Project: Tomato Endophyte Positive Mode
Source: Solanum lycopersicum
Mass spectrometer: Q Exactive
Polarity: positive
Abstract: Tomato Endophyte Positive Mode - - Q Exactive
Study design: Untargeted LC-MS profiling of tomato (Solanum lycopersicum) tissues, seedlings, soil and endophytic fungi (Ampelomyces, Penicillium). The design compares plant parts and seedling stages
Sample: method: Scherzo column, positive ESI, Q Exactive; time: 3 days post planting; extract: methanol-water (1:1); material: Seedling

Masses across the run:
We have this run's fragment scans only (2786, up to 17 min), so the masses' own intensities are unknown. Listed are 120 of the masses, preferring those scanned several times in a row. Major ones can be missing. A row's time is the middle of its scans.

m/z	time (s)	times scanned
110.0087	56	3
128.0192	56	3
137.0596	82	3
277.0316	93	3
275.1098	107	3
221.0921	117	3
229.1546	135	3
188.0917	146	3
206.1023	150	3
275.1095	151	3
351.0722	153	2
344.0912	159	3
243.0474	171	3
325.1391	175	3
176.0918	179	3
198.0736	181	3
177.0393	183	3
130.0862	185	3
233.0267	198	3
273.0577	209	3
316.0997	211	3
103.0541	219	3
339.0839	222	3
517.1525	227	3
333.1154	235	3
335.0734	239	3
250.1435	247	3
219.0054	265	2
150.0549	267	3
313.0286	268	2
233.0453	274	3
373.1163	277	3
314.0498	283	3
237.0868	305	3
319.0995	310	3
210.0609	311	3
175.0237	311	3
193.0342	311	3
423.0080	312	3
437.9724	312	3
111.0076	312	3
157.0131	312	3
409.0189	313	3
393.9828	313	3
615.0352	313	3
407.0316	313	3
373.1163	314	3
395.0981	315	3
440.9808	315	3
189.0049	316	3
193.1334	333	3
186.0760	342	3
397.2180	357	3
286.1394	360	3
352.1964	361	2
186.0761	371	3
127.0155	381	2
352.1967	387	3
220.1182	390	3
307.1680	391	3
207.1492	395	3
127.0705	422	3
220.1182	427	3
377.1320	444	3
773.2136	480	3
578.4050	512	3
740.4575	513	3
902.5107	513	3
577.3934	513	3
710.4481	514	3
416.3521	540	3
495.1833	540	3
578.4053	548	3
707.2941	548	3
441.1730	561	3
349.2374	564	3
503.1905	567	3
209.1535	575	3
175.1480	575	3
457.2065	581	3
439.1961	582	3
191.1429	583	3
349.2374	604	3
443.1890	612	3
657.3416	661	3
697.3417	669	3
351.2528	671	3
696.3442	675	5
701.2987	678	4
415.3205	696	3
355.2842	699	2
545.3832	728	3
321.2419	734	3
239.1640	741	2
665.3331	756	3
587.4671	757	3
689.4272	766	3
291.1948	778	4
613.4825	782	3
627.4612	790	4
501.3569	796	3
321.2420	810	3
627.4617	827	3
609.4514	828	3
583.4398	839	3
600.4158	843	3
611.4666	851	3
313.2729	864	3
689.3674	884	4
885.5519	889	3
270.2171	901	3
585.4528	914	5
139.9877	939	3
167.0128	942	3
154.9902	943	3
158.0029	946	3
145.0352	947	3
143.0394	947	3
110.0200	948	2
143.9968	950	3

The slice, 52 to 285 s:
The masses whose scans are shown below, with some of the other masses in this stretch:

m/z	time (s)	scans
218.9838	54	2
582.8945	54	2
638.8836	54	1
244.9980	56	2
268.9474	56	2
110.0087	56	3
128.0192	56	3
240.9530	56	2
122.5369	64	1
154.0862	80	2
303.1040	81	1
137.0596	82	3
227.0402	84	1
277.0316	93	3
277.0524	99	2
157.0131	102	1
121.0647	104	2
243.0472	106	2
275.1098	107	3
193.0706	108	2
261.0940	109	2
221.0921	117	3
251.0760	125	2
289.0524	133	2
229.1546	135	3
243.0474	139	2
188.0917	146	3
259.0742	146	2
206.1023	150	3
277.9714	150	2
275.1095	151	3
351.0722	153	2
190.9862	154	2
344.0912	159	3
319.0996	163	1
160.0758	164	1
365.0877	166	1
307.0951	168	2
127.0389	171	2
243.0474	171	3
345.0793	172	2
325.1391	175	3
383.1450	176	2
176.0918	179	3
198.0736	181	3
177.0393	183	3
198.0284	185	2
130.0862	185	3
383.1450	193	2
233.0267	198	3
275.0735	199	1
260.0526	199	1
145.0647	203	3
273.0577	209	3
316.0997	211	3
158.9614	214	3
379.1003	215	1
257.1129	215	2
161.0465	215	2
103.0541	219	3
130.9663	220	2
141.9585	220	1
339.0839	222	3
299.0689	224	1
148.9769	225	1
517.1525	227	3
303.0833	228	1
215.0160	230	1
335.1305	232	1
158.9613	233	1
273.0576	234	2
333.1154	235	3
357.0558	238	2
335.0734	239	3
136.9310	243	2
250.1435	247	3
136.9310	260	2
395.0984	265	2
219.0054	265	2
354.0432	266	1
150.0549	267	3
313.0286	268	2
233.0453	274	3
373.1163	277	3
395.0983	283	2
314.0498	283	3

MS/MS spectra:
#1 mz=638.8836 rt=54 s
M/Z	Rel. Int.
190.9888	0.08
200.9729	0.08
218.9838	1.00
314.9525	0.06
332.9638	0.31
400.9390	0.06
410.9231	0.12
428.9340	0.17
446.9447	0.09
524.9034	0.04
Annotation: Reads as inorganic or metal-containing ion. Confidence 0.80.

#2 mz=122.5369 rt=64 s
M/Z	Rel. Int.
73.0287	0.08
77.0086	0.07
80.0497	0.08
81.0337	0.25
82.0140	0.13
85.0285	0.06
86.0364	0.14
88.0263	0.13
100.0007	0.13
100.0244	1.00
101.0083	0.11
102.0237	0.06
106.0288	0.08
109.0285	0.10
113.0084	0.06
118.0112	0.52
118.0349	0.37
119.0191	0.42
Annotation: Unknown.

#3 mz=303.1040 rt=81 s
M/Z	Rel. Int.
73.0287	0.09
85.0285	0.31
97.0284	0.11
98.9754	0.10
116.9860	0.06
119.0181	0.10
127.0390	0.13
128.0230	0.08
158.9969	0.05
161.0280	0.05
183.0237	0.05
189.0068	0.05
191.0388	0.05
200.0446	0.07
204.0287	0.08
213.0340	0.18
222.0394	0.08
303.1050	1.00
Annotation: Low-mass fragments fit 127.0390 C6H7O3+, 97.0284 C5H5O2+, 85.0285 C4H5O2+, 73.0287 C3H5O2+.

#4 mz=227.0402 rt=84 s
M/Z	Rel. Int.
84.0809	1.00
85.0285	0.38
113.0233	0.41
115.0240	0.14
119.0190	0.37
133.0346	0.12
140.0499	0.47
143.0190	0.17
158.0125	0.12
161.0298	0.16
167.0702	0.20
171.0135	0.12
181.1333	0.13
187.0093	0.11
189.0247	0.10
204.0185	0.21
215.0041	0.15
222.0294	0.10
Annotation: Low-mass fragments fit 140.0499 C10H6N+.

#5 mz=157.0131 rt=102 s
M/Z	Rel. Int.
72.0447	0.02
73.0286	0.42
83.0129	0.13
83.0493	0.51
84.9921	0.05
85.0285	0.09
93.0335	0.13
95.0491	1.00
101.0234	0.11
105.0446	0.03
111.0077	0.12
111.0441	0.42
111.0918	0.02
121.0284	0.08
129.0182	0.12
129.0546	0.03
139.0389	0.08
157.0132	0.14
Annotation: C6H5O5+; most likely C6H4O5 as [M+H]+. No structure assigned. Much of the strong signal is not assigned to this ion.

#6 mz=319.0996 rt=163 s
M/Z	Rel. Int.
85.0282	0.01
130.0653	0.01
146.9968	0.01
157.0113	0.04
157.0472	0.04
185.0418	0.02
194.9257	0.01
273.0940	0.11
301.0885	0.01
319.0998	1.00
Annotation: C11H20NaO9+; most likely C11H20O9 as [M+Na]+. No structure assigned. Confidence 0.98.
Peaks:
  319.0998: C11H20NaO9+ (precursor)
  301.0885: C11H18NaO8+ loss of H2O
  273.0940: C10H18NaO7+ loss of CH2O2
  185.0418: C6H10NaO5+
  157.0472: C5H10NaO4+
  157.0113: C4H6NaO5+
  85.0282: C4H5O2+
Structure candidates for C11H20O9 [M+Na]+, most likely first:
  O=C(O)C(O)CCCOC1OC(CO)C(O)C(O)C1O: 14%
  other: 86%

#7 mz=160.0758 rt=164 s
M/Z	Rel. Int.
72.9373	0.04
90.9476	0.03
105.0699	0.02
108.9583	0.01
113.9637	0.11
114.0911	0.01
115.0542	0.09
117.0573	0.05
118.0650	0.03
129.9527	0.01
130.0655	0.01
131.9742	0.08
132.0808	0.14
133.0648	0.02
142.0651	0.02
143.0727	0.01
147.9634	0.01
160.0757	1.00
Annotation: Composition C10H10NO+; not identified further. Confidence 0.98.
Peaks:
  160.0757: C10H10NO+ (precursor)
  142.0651: C10H8N+ loss of H2O
  133.0648: C9H9O+ loss of HCN
  132.0808: C9H10N+ loss of CO
  130.0655: C9H8N+ loss of CH2O
  118.0650: C8H8N+ loss of C2H2O
  117.0573: C8H7N+•
  115.0542: C9H7+ loss of CH3NO
  105.0699: C8H9+ loss of C2HNO

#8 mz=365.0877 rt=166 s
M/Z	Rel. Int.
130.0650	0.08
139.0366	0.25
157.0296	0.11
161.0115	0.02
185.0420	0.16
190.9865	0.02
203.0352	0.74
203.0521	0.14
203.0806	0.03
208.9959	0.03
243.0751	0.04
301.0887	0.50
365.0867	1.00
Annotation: C12H22NaO9S+; most likely C12H22O9S as [M+Na]+. No structure assigned. Confidence 0.96. Likely class: Fatty Acyls.
Peaks:
  365.0867: C12H22NaO9S+ (precursor)
  301.0887: C11H18NaO8+ loss of CH4OS
  203.0521: C6H12NaO6+
  203.0352: C6H12NaO4S+
  157.0296: C5H10NaO2S+
  139.0366: C5H8NaO3+
Structure candidates for C12H22O9S [M+Na]+, most likely first:
  C[S+]([O-])CCCC(OC1OC(CO)C(O)C(O)C1O)C(=O)O (in silico): 11%
  other: 89%

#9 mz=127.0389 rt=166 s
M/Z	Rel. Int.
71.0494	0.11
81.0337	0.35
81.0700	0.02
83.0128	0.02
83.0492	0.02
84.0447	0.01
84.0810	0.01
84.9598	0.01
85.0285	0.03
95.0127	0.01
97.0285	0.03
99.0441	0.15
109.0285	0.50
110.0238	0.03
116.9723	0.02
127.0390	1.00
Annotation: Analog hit: a known compound | Cc1cc(O)c(C)o1 | [M+H]+ | delta +13.9793 | +O -H2. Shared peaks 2, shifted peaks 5. That gives C6H6O3 ([M+H]+). The formula is firmer than the structure.
Peaks:
  127.0390: C6H7O3+ (precursor)
  109.0285: C6H5O2+ loss of H2O
  99.0441: C5H7O2+ loss of CO
  85.0285: C4H5O2+ loss of C2H2O
  83.0128: C4H3O2+ loss of C2H4O
  81.0337: C5H5O+ loss of CH2O2
  71.0494: C4H7O+ loss of C2O2

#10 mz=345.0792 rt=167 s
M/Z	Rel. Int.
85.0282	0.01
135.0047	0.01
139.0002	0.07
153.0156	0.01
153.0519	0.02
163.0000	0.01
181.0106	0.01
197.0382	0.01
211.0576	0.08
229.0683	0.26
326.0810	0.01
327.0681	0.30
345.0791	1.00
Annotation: C12H18NaO10+; most likely C12H18O10 as [M+Na]+. No structure assigned. Confidence 0.98.
Peaks:
  345.0791: C12H18NaO10+ (precursor)
  327.0681: C12H16NaO9+ loss of H2O
  229.0683: C8H14NaO6+
  211.0576: C8H12NaO5+
  153.0519: C6H10NaO3+
  153.0156: C5H6NaO4+
  139.0002: C4H4NaO4+
Structure candidates for C12H18O10 [M+Na]+, most likely first:
  Lepidimoic acid, CC1OC(O)C(OC2OC(C(=O)O)=CC(O)C2O)C(O)C1O: 37%
  CC(O)C(O)C(O)C(C=O)OC1OC(C(=O)O)=CC(O)C1O: 14%
  CC(O)C1OC(O)C(OC2OC(C(=O)O)=CC(O)C2O)C1O: 4%
  other: 45%

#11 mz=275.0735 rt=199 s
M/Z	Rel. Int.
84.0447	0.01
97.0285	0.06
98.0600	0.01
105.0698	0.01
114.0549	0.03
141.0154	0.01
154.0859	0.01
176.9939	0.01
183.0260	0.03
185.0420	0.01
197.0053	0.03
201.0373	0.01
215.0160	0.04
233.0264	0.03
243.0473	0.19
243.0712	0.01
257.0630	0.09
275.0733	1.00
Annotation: Best ion formula, uncertain: C9H16NaO8+. Confidence 0.87.
Peaks:
  275.0733: C9H16NaO8+ (precursor)
  257.0630: C9H14NaO7+ loss of H2O
  243.0473: C8H12NaO7+ loss of CH4O
  233.0264: C6H10NaO8+ loss of C3H6
  215.0160: C6H8NaO7+ loss of C3H8O
  201.0373: C6H10NaO6+ loss of C3H6O2
  185.0420: C6H10NaO5+ loss of C3H6O3
  183.0260: C6H8NaO5+ loss of C3H8O3
  141.0154: C4H6NaO4+
  105.0698: C8H9+
  97.0285: C5H5O2+

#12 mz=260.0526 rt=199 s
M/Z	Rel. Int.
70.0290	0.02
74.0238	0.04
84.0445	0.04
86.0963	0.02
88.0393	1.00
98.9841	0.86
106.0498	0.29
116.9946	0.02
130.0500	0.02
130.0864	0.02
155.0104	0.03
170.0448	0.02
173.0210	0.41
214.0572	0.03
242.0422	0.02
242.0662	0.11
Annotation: [M+H]+ of C6H14NO8P, probably glycero-3-phosphoserine, NC(COP(=O)(O)OCC(O)CO)C(=O)O. Confidence 0.74. Likely class: Glycerophospholipids.
Peaks:
  173.0210: C3H10O6P+ loss of C3H5NO2
  106.0498: C3H8NO3+
  98.9841: H4O4P+
  88.0393: C3H6NO2+
  84.0445: C4H6NO+
  74.0238: C2H4NO2+
Structure candidates for C6H14NO8P [M+H]+, most likely first:
  glycero-3-phosphoserine, NC(COP(=O)(O)OCC(O)CO)C(=O)O: 74%
  NC(COP(=O)(O)OC(CO)CO)C(=O)O: 5%
  other: 21%

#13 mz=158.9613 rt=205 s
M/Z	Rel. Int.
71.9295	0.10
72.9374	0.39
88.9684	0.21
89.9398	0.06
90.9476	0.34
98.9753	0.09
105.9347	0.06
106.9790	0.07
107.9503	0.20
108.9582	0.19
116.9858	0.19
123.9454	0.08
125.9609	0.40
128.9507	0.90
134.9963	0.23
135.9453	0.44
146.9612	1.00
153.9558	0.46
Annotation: Reads as salt cluster ion. Confidence 0.80.

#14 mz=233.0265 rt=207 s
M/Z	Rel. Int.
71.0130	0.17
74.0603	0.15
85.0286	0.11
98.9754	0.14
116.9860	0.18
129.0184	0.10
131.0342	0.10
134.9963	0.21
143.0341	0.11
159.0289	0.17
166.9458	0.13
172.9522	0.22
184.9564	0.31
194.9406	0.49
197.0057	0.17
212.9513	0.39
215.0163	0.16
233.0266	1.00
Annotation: C6H10NaO8+; most likely C6H10O8 as [M+Na]+. No structure assigned. Much of the strong signal is not assigned to this ion.

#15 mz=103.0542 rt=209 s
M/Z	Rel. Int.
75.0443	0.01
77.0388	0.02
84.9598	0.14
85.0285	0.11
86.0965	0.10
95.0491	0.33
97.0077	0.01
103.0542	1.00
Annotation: Low-mass fragments fit 77.0388 C6H5+.

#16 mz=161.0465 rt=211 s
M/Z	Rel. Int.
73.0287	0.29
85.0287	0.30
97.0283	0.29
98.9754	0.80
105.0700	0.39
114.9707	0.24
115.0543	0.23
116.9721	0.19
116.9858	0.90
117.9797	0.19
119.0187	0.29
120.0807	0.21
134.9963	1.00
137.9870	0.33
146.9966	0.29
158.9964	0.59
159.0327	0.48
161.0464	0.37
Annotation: Low-mass fragments fit 115.0543 C9H7+, 97.0283 C5H5O2+, 85.0287 C4H5O2+, 73.0287 C3H5O2+.

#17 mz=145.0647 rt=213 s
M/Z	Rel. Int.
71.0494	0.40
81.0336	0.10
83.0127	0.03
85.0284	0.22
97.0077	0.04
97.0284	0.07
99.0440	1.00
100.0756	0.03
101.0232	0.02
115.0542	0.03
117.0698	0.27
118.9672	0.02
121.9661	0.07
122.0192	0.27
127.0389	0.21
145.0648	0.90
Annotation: Best ion formula, uncertain: C10H9O+. The call may need more than this one scan.

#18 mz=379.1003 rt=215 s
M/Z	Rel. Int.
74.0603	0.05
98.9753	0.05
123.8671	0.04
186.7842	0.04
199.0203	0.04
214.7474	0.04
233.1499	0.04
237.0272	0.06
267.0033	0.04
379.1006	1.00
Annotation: Composition C13H24KO10+; not identified further. This ion alone may not settle the call.

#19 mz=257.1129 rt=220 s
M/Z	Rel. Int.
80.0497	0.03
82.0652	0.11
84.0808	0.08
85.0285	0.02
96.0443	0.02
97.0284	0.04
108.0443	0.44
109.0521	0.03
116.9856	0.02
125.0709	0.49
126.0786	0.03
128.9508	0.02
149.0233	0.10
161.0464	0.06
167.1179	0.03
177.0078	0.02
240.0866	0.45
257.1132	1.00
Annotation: Tentatively 1-(beta-Ribofuranosyl)-1,4-dihydronicotinamide, NC(=O)C1=CN(C2OC(CO)C(O)C2O)C=CC1 (C11H16N2O5, [M+H]+). Confidence 0.56.
Peaks:
  257.1132: C11H17N2O5+ (precursor)
  240.0866: C11H14NO5+ loss of NH3
  167.1179: C9H15N2O+ loss of C2H2O4
  161.0464: C9H7NO2+•
  149.0233: C8H5O3+
  125.0709: C6H9N2O+
  108.0443: C6H6NO+
  97.0284: C5H5O2+
  85.0285: C4H5O2+
  84.0808: C5H10N+
  82.0652: C5H8N+
  80.0497: C5H6N+
Structure candidates for C11H16N2O5 [M+H]+, most likely first:
  1-(beta-Ribofuranosyl)-1,4-dihydronicotinamide, NC(=O)C1=CN(C2OC(CO)C(O)C2O)C=CC1: 56%
  NC(=O)C1=CN(C2(O)COC(CO)C2O)C=CC1: 3%
  other: 41%

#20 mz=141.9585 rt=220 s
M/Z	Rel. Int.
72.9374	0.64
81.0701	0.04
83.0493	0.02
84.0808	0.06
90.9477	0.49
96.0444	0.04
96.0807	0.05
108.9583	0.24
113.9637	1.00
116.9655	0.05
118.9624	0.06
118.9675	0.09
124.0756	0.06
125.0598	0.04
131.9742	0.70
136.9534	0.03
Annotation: Reads as inorganic or metal-containing ion. Confidence 0.80.

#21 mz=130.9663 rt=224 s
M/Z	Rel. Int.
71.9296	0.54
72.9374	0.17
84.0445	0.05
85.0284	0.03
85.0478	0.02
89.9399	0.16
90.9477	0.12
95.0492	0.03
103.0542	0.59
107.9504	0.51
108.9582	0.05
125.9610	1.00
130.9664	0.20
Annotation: Reads as inorganic or metal-containing ion. Confidence 0.80.

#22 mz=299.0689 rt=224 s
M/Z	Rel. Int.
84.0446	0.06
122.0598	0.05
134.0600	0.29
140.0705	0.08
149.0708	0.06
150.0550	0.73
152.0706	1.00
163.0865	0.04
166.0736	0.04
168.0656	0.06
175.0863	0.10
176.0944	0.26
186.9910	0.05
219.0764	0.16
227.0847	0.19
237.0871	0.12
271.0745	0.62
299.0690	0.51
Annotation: Neutral losses: CO to 271.0745. Ranked ion formulas (unconfirmed): C12H15N2O5S+ 0.72. Top candidate: [M+H]+ of C12H14N2O5S. Under C12H15N2O5S+: fragment formulas: 271.0745 C11H15N2O4S+, 237.0871 C11H13N2O4+, 227.0847 C10H15N2O2S+, 219.0764 C11H11N2O3+, 175.0863 C10H11N2O+, 168.0656 C8H10NO3+, 163.0865 C9H11N2O+, 152.0706 C8H10NO2+, 150.0550 C8H8NO2+, 149.0708 C8H9N2O+, 140.0705 C7H10NO2+, 134.0600 C8H8NO+, 122.0598 C7H8NO+, 84.0446 C4H6NO+.

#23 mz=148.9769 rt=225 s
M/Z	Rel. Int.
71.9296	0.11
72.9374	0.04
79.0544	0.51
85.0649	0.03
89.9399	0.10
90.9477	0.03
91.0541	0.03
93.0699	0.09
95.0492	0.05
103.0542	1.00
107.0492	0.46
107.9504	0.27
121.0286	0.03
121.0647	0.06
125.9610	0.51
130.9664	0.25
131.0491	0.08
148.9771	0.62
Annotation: Reads as iron adduct ion (FeC2H7NO3+). Confidence 0.97.

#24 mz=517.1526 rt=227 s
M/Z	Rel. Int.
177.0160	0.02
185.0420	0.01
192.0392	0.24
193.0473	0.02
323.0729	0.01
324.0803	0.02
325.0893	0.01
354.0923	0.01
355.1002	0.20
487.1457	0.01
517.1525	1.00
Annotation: Tentatively COc1cc(OC2OC(CO)C(O)C(O)C2O)cc(OC)c1OC1OC(CO)C(O)C(O)C1O or a related isomer (C20H30O14, [M+Na]+). Confidence 0.68.
Peaks:
  517.1525: C20H30NaO14+ (precursor)
  355.1002: C14H20NaO9+
  323.0729: C13H16NaO8+
  193.0473: C8H10NaO4+
  192.0392: C8H9NaO4+•
  185.0420: C6H10NaO5+
  177.0160: C7H6NaO4+

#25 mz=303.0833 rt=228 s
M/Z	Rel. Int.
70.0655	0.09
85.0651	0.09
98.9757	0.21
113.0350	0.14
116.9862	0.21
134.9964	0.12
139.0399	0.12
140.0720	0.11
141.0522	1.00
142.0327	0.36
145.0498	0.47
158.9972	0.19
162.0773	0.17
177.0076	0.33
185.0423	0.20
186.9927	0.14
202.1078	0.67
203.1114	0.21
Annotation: Low-mass fragments fit 162.0773 C7H8N5+, 113.0350 C4H5N2O2+, 85.0651 C5H9O+, 70.0655 C4H8N+.

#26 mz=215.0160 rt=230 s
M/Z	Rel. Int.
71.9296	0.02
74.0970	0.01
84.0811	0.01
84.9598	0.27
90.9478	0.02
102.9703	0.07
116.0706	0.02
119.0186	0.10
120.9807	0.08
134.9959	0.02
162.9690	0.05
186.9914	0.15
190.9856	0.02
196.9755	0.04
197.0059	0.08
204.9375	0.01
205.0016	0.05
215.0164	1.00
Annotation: Composition C6H8NaO7+; not identified further. This ion alone may not settle the call.

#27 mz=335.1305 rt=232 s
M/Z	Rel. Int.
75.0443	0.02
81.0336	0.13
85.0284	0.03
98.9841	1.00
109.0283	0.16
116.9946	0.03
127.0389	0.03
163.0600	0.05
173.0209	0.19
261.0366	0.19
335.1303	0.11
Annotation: Low-mass fragments fit 109.0283 C6H5O2+, 81.0336 C5H5O+.

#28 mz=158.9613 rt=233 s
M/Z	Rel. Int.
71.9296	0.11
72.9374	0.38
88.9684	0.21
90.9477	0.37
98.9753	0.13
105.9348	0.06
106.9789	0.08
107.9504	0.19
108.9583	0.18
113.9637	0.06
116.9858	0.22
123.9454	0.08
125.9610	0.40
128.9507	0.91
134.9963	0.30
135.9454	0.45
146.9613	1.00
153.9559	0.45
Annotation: Reads as salt cluster ion. Confidence 0.80.

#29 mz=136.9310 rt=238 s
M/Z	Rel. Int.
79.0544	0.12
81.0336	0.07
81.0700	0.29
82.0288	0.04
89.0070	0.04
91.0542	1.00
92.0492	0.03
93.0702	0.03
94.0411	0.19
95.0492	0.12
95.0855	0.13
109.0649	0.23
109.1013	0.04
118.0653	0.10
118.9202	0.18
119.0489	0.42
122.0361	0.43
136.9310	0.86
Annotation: Neutral losses: H2O to 118.9202.

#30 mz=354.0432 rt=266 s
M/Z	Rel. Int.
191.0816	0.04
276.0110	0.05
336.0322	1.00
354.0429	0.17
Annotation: C12H13NNaO10+; most likely C12H13NO10 as [M+Na]+. No structure assigned. This ion alone may not settle the call. Confidence 0.74.
Peaks:
  354.0429: C12H13NNaO10+ (precursor)
  336.0322: C12H11NNaO9+ loss of H2O
  276.0110: C10H7NNaO7+ loss of C2H6O3

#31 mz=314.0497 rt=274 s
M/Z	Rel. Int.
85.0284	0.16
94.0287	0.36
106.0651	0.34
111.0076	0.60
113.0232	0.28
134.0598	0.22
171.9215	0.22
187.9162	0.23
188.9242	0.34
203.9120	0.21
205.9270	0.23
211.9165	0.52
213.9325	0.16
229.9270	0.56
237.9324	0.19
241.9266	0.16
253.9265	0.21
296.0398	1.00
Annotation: Best ion formula, uncertain: C12H12NO9+. This ion alone may not settle the call. Confidence 0.74.
Peaks:
  296.0398: C12H10NO8+ loss of H2O
  134.0598: C8H8NO+
  113.0232: C5H5O3+
  111.0076: C5H3O3+
  106.0651: C7H8N+
  94.0287: C5H4NO+
  85.0284: C4H5O2+

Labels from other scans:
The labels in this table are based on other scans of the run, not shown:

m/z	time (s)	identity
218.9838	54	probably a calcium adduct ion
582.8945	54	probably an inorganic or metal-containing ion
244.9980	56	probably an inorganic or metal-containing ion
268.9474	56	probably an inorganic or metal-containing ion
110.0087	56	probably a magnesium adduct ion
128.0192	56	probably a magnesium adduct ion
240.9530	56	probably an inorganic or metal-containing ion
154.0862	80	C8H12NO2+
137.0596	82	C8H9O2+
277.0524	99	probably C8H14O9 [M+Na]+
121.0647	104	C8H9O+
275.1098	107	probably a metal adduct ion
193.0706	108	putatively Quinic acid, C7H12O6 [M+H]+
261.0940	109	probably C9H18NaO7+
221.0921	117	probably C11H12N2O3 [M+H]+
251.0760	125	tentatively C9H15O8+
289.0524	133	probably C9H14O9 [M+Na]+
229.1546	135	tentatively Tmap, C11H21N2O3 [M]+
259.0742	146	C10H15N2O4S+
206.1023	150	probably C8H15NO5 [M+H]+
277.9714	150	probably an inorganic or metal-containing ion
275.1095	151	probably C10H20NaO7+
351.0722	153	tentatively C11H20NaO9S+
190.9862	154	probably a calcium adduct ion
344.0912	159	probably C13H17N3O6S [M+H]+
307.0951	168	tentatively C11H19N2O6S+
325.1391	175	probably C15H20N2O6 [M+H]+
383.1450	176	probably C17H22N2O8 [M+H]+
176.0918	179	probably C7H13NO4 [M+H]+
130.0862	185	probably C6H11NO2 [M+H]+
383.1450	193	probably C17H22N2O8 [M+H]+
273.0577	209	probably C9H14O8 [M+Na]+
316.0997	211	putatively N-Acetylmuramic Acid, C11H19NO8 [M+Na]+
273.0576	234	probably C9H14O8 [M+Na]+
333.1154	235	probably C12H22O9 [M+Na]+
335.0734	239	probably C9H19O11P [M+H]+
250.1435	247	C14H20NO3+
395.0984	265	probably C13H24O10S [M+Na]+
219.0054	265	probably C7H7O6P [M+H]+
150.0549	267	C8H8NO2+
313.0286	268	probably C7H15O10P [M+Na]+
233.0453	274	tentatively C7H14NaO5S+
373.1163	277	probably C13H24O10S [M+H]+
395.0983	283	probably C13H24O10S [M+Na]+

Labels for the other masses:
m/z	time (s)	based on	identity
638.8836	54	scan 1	probably an inorganic or metal-containing ion
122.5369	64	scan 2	unassigned
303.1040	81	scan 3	unassigned
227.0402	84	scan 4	unassigned
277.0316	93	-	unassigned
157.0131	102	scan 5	probably C6H4O5 [M+H]+ (the spectrum may be mixed)
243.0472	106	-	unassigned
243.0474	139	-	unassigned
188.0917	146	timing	probably [M+H-H2O]+ of the molecule that gives 206.1023 (C8H15NO5)
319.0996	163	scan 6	probably C11H20O9 [M+Na]+
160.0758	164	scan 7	C10H10NO+
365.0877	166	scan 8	probably C12H22O9S [M+Na]+
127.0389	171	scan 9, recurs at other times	probably C6H6O3 [M+H]+ (perhaps background, or a peak's tail)
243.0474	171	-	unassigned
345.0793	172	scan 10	probably C12H18O10 [M+Na]+
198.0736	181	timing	probably [M+Na]+ of the molecule that gives 176.0918 (C7H13NO4)
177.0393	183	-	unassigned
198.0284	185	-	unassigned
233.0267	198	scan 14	probably C6H10O8 [M+Na]+ (the spectrum may be mixed)
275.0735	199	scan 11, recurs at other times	tentatively C9H16NaO8+ (perhaps background, or a peak's tail)
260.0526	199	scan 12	likely glycero-3-phosphoserine, C6H14NO8P [M+H]+
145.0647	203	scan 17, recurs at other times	tentatively C10H9O+ (perhaps background, or a peak's tail)
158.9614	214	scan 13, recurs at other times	probably a salt cluster ion (perhaps background, or a peak's tail)
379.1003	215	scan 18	probably C13H24KO10+
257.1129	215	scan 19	tentatively 1-(beta-Ribofuranosyl)-1,4-dihydronicotinamide, C11H16N2O5 [M+H]+
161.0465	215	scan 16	unassigned
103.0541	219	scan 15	unassigned
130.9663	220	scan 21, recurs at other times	probably an inorganic or metal-containing ion (perhaps background, or a peak's tail)
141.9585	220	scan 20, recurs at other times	probably an inorganic or metal-containing ion (perhaps background, or a peak's tail)
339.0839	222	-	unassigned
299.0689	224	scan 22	unassigned
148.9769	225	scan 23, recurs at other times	probably an iron adduct ion (perhaps background, or a peak's tail)
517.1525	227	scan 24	tentatively COc1cc(OC2OC(CO)C(O)C(O)C2O)cc(OC)c1OC1OC(CO)C(O)C(O)C1O or an isomer, C20H30O14 [M+Na]+
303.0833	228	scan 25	unassigned
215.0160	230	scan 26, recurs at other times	probably C6H8NaO7+ (perhaps background, or a peak's tail)
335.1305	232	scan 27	unassigned
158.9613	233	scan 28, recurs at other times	probably a salt cluster ion (perhaps background, or a peak's tail)
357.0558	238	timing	probably [M+Na]+ of the molecule that gives 335.0734 (C9H19O11P)
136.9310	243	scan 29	unassigned
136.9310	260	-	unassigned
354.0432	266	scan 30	probably C12H13NO10 [M+Na]+
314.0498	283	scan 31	tentatively C12H12NO9+

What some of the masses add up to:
- At 150 s, 2 masses probably come from one molecule, C8H15NO5: 206.1023 [M+H]+ and 188.0917 [M+H-H2O]+.
- At 179 s, 2 masses probably come from one molecule, C7H13NO4: 176.0918 [M+H]+ and 198.0736 [M+Na]+.
- At 239 s, 2 masses probably come from one molecule, C9H19O11P: 335.0734 [M+H]+ and 357.0558 [M+Na]+.